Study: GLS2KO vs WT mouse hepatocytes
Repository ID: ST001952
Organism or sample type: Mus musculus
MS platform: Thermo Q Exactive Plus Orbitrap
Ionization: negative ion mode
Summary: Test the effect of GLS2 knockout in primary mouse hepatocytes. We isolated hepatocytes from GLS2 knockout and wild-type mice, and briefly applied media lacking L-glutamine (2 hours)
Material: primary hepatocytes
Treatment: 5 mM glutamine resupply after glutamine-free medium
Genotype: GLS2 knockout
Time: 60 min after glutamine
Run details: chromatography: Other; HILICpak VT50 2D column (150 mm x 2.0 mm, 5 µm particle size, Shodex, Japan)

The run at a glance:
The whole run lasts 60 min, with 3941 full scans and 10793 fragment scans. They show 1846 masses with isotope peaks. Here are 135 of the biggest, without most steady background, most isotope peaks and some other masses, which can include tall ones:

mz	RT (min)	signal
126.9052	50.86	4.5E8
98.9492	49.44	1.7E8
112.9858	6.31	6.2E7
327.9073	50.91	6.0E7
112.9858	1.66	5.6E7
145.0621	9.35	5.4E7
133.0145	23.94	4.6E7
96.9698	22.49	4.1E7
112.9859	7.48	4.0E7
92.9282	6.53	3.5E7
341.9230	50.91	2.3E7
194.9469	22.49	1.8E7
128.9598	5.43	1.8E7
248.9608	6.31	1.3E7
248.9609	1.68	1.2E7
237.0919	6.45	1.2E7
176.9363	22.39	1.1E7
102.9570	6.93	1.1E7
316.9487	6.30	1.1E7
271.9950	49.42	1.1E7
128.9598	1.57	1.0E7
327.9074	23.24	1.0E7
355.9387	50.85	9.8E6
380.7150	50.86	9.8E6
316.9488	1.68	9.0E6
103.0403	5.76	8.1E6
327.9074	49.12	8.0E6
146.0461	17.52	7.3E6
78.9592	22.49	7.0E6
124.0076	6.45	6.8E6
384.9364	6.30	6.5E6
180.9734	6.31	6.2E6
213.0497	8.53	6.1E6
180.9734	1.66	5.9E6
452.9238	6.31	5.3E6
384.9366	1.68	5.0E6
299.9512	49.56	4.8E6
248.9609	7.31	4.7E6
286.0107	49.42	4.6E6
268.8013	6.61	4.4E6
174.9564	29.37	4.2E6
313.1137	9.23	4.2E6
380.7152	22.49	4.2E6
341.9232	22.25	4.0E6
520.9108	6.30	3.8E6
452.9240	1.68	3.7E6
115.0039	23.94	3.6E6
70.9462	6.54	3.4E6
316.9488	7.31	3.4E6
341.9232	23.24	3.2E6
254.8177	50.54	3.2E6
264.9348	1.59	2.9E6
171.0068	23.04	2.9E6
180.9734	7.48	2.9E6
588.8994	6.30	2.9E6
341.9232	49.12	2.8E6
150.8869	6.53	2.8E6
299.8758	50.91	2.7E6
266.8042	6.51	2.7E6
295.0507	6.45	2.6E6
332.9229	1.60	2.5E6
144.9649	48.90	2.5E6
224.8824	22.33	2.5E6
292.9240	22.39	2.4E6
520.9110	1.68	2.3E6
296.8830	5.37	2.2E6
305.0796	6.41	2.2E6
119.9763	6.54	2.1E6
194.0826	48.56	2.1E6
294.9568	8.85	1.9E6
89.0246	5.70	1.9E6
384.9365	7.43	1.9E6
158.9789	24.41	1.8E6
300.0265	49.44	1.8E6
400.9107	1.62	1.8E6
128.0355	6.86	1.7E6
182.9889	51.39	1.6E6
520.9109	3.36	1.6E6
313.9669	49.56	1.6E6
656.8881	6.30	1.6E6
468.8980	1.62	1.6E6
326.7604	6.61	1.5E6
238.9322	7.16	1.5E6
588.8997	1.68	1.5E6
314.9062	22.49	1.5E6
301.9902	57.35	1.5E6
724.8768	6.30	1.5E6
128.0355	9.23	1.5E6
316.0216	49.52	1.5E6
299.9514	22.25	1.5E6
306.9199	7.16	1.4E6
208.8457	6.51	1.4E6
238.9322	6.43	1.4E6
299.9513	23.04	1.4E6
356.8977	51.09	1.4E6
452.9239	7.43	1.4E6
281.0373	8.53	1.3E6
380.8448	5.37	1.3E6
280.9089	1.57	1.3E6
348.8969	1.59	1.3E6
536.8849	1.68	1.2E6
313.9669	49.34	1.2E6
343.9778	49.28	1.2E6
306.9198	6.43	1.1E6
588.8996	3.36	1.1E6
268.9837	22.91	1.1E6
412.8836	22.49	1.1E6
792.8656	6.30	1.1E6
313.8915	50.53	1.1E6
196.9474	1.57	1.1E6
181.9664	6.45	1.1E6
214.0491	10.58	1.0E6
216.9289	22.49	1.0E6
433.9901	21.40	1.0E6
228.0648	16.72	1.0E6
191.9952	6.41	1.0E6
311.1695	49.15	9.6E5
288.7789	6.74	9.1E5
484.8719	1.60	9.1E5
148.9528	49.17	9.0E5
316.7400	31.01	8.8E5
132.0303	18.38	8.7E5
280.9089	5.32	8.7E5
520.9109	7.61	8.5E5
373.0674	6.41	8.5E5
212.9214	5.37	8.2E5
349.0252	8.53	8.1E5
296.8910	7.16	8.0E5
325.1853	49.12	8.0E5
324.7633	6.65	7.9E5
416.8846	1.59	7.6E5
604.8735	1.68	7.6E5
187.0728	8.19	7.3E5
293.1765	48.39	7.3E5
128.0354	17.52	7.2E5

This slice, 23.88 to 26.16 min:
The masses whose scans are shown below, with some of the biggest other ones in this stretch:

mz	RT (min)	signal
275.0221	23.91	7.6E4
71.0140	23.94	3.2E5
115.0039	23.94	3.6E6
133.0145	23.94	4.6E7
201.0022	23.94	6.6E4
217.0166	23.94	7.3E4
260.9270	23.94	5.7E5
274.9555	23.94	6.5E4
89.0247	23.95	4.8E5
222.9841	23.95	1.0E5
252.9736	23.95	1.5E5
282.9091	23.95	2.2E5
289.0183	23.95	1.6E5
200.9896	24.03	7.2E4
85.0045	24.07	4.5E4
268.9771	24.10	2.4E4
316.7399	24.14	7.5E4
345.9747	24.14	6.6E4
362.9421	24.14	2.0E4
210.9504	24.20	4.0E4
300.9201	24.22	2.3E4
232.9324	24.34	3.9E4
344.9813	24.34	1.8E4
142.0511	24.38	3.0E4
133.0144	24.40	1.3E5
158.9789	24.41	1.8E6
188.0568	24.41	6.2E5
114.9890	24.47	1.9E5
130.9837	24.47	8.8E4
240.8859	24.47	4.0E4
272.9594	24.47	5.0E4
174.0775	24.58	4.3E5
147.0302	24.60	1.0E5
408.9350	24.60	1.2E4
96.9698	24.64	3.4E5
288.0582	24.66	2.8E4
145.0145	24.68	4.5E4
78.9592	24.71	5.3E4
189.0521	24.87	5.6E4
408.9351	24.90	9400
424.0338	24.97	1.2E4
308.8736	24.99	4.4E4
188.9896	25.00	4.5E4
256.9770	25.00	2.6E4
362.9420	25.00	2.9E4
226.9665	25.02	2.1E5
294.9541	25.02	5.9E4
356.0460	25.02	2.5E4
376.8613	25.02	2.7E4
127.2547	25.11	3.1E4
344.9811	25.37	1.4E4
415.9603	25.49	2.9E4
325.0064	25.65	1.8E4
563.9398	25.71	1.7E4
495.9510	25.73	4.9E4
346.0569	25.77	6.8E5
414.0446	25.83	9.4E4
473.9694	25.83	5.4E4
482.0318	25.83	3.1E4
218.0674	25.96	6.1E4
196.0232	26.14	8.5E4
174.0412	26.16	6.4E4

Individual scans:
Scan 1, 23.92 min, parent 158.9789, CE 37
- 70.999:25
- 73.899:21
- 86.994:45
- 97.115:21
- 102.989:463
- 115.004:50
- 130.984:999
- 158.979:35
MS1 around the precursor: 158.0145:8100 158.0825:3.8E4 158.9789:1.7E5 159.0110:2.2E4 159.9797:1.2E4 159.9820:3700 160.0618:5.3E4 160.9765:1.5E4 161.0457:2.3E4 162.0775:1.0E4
Likely magnesium adduct ion: MgC3H3O6-. Estimated probability 0.86.

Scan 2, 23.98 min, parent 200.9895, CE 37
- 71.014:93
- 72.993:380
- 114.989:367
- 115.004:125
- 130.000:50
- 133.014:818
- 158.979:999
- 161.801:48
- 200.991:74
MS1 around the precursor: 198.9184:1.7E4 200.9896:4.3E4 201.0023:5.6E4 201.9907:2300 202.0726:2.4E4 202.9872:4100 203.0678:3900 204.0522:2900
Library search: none. Ranked ion formulas (unconfirmed): C4H9O5S2- 0.74. The first would be C4H10O5S2 as [M-H]-. Under C4H9O5S2-: assigned ions: 158.979 C2H7O4S2-, 133.014 C4H5O5-, 115.004 C4H3O4-, 72.993 C2HO3-, 71.014 C3H3O2-. Precursor loses C2H2O to 158.979, C3H2O3 to 114.989. The spectrum may be mixed.

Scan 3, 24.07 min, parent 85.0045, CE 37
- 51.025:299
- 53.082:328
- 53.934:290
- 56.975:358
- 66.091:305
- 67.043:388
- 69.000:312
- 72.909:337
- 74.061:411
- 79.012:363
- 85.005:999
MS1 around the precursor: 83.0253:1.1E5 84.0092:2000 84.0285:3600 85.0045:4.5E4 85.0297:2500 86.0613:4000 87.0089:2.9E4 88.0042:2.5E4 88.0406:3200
Ion formula C2HN2O2-; adduct and structure open. A better scan would help confirm this. Much of the strong signal is not assigned to this ion.

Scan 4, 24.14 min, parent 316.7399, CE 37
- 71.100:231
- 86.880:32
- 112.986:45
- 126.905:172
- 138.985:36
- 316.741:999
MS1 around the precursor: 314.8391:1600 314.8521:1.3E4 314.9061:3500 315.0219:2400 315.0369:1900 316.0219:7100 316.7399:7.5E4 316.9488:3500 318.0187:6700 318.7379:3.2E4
Likely inorganic or metal-containing ion. Estimated probability 0.65.

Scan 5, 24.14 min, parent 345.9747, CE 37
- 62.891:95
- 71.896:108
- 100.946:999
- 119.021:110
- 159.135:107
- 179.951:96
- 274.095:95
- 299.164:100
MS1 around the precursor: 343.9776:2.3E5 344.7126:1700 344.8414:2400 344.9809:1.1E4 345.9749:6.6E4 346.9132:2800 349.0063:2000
Likely inorganic or metal-containing ion. Estimated probability 0.65.

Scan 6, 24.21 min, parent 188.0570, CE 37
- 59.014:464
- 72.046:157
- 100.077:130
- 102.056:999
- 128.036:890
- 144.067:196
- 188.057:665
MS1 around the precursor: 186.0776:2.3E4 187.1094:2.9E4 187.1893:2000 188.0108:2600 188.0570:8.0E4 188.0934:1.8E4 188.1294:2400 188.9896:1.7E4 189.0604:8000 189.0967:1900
[M-H]- of N-acetyl-dl-glutamic acid (C7H11NO5); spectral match. CC(=O)NC(CCC(=O)O)C(=O)O. Compound class: Carboxylic acids and derivatives.
Annotated peaks: 188.057 = precursor | 144.067 = C6H10NO3- (loss of CO2) | 128.036 = C5H6NO3- (loss of C2H4O2) | 102.056 = C4H8NO2- (loss of C3H2O3) | 100.077 = C5H10NO- (loss of C2O4) | 59.014 = C2H3O2- acetate or sugar cross-ring ion

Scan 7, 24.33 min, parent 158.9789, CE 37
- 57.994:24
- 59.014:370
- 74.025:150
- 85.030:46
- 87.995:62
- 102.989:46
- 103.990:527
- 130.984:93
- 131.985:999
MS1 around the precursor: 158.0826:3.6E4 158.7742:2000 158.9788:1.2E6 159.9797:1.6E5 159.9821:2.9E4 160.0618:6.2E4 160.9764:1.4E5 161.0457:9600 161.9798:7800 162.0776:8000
Likely magnesium adduct ion: MgC3H3O6-. A better scan would help confirm this. Estimated probability 0.84.

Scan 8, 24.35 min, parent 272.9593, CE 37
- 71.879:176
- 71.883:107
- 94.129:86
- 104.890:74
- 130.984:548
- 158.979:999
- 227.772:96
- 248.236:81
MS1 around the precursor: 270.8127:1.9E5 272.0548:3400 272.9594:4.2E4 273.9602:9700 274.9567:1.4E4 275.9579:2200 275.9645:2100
Likely inorganic or metal-containing ion. Estimated probability 0.65.

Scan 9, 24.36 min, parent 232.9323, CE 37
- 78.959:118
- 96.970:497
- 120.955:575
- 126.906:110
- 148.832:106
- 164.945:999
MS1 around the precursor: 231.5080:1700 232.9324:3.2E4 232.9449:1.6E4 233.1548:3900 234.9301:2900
Likely inorganic or metal-containing ion. Estimated probability 0.65.

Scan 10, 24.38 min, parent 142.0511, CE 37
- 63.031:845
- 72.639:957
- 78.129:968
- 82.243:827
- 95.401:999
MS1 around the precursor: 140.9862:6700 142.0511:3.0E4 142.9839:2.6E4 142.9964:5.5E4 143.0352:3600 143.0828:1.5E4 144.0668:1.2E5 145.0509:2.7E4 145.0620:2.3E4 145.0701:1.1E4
Ion formula C6H8NO3-; adduct and structure open. A better scan would help confirm this. Much of the strong signal is not assigned to this ion.

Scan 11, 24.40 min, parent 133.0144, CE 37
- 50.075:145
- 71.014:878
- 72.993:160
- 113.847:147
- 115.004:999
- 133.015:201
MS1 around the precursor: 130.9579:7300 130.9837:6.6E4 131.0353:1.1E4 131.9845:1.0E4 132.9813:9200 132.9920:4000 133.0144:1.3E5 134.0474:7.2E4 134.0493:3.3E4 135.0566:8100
Ion formula C4H5O5-; adduct and structure open. Estimated probability 1.00.
Annotated peaks: 133.015 = precursor | 115.004 = C4H3O4- (loss of H2O) | 72.993 = C2HO3- (loss of C2H4O2) | 71.014 = C3H3O2- (loss of CH2O3)

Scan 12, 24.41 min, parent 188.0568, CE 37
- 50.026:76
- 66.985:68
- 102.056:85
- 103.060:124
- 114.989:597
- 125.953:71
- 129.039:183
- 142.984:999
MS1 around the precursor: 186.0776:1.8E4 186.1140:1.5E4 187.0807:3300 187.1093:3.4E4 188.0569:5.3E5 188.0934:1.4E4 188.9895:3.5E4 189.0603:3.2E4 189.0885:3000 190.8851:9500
Tentative composition C7H10NO5-. Much of the strong signal is not assigned to this ion.

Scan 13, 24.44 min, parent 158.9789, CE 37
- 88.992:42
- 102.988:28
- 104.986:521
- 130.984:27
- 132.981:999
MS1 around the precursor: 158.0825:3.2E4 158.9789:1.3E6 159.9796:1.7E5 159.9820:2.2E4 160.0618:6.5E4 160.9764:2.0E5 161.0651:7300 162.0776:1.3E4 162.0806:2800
Likely inorganic or metal-containing ion. Estimated probability 0.80.

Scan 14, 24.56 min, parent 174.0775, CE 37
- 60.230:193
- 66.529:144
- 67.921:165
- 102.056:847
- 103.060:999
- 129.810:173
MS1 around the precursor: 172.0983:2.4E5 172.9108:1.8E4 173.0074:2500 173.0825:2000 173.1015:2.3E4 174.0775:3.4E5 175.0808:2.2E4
Likely formula C7H13NO4 ([M-H]-, ion C7H12NO4-). Much of the strong signal is not assigned to this ion.

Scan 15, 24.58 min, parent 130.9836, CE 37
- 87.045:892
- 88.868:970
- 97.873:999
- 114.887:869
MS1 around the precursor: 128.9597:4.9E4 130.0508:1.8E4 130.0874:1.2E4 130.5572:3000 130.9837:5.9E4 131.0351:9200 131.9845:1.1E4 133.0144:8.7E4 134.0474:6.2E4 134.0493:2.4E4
Likely inorganic or metal-containing ion. Estimated probability 0.65.

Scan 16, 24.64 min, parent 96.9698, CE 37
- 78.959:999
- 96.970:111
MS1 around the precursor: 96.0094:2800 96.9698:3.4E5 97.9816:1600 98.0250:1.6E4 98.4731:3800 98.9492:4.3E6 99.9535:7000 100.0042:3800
Tentative composition H2O4P-. Possibly formed in the source. Estimated probability 0.77.
Annotated peaks: 96.970 = precursor | 78.959 = O3P- (loss of H2O)

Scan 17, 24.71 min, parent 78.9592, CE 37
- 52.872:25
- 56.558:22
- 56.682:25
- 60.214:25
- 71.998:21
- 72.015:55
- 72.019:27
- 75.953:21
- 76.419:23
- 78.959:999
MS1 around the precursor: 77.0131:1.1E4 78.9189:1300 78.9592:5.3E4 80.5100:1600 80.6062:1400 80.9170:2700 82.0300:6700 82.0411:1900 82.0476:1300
Ion formula O3P-; adduct and structure open. Possibly formed in the source.

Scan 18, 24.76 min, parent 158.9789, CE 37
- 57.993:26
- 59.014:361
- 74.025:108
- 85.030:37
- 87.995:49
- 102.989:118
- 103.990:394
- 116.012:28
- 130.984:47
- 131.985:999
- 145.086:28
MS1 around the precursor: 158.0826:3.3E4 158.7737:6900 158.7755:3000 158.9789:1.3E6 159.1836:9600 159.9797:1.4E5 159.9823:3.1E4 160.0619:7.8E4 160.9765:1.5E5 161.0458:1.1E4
Likely inorganic or metal-containing ion. A better scan would help confirm this. Estimated probability 0.78.

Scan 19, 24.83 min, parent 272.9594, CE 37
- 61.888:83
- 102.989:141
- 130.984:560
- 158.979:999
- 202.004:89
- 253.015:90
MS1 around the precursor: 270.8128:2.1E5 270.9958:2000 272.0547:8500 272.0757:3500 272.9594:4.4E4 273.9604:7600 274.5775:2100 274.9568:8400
Likely inorganic or metal-containing ion. Estimated probability 0.80.

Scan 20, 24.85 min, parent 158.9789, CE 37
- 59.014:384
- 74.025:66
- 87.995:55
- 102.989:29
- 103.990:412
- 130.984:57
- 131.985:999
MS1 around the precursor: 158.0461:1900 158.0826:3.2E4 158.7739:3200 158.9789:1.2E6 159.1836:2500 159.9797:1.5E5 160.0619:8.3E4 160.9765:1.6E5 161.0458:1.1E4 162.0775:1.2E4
Likely inorganic or metal-containing ion. A better scan would help confirm this. Estimated probability 0.78.

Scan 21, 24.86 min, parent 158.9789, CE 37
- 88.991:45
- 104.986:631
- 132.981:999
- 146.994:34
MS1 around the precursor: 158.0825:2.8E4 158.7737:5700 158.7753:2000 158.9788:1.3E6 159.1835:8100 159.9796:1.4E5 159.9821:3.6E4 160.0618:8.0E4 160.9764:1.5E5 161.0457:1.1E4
Likely inorganic or metal-containing ion. Estimated probability 0.80.

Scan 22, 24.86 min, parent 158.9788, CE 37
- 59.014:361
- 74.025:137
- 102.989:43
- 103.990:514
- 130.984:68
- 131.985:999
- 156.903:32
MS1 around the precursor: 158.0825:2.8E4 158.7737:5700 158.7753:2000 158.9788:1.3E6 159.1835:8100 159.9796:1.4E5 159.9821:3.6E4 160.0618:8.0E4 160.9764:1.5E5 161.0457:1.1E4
Likely inorganic or metal-containing ion. A better scan would help confirm this. Estimated probability 0.78.

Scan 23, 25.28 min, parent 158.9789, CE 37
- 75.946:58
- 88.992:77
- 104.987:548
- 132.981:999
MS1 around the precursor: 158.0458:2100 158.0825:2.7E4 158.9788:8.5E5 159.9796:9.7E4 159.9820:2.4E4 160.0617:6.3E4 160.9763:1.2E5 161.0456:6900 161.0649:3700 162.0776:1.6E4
Likely inorganic or metal-containing ion. Estimated probability 0.80.

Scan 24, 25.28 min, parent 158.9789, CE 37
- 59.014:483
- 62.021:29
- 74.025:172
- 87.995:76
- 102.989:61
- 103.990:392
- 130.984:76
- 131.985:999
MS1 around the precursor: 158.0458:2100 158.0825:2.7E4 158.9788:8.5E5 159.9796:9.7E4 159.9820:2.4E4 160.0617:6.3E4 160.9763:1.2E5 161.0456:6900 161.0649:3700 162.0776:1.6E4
Likely inorganic or metal-containing ion. A better scan would help confirm this. Estimated probability 0.78.

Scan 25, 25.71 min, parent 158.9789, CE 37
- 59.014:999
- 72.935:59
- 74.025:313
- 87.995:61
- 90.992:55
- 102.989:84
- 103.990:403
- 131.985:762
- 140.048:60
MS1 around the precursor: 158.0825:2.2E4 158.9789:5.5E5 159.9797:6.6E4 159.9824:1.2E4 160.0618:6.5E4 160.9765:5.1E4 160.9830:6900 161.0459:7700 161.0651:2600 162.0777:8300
Likely inorganic or metal-containing ion. A better scan would help confirm this. Estimated probability 0.78.

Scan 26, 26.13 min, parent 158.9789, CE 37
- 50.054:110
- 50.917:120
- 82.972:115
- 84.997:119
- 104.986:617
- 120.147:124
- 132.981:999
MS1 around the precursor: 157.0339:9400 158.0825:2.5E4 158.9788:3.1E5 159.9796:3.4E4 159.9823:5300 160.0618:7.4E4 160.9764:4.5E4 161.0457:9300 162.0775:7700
Likely inorganic or metal-containing ion. Estimated probability 0.65.

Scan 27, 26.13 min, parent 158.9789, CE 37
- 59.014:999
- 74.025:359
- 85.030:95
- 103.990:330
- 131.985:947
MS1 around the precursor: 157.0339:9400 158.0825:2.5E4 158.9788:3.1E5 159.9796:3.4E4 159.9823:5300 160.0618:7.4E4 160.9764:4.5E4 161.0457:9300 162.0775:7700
Likely magnesium adduct ion: MgC3H3O6-. A better scan would help confirm this. Estimated probability 0.84.

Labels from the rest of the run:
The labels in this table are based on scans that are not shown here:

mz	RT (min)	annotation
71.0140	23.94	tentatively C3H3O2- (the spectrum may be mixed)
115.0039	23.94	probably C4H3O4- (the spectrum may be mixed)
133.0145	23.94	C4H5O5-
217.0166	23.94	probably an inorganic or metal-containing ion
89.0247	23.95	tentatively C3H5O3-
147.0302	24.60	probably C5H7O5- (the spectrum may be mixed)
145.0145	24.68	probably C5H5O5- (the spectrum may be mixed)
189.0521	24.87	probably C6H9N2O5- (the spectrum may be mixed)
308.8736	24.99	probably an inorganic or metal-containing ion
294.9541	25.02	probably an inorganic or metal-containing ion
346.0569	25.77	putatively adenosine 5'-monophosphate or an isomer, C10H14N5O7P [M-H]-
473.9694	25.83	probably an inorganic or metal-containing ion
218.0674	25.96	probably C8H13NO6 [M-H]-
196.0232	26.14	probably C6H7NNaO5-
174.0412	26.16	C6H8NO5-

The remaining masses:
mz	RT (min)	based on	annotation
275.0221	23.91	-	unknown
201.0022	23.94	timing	probably [M-H+HCOONa]- of the molecule that gives 133.0145 (C4H6O5)
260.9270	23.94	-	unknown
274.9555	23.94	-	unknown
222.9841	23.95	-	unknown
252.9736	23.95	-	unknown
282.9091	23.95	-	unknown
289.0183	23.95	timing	probably [2M+Na-2H]- of the molecule that gives 133.0145 (C4H6O5)
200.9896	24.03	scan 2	unknown
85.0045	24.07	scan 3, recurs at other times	probably C2HN2O2- (the spectrum may be mixed) (perhaps background, or a peak's tail)
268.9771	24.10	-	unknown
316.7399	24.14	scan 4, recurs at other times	probably an inorganic or metal-containing ion (perhaps background, or a peak's tail)
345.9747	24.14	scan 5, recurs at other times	probably an inorganic or metal-containing ion (perhaps background, or a peak's tail)
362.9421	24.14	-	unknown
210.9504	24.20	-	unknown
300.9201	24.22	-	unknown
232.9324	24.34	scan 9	probably an inorganic or metal-containing ion
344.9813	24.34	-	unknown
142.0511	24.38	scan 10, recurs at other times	probably C6H8NO3- (the spectrum may be mixed) (perhaps background, or a peak's tail)
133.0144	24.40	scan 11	C4H5O5-
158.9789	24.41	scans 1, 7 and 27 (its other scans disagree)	probably a magnesium adduct ion
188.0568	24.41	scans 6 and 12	putatively N-acetyl-dl-glutamic acid, C7H11NO5 [M-H]-
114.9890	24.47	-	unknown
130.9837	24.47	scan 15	probably an inorganic or metal-containing ion
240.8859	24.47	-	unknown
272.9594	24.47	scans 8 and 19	probably an inorganic or metal-containing ion
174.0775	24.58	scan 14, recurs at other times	probably C7H13NO4 [M-H]- (the spectrum may be mixed) (perhaps background, or a peak's tail)
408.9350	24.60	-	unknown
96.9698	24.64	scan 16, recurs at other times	tentatively H2O4P- (perhaps background, or a peak's tail)
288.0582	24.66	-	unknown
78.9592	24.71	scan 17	probably O3P-
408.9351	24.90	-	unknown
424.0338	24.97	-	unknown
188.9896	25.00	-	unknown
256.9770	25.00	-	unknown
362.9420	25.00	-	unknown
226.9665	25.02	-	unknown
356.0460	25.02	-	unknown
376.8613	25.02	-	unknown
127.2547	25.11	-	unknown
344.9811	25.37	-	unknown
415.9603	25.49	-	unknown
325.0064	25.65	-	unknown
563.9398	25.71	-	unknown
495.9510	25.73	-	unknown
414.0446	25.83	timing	probably [M-H+HCOONa]- of the molecule that gives 346.0569 (putatively adenosine 5'-monophosphate or an isomer)
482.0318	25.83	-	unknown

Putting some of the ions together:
- At 23.94 min, 3 masses probably come from one molecule, C4H6O5: 133.0145 [M-H]-, 201.0022 [M-H+HCOONa]- and 289.0183 [2M+Na-2H]-.
- At 25.77 min, 2 masses probably come from one molecule, putatively adenosine 5'-monophosphate or an isomer (C10H14N5O7P): 346.0569 [M-H]- and 414.0446 [M-H+HCOONa]-.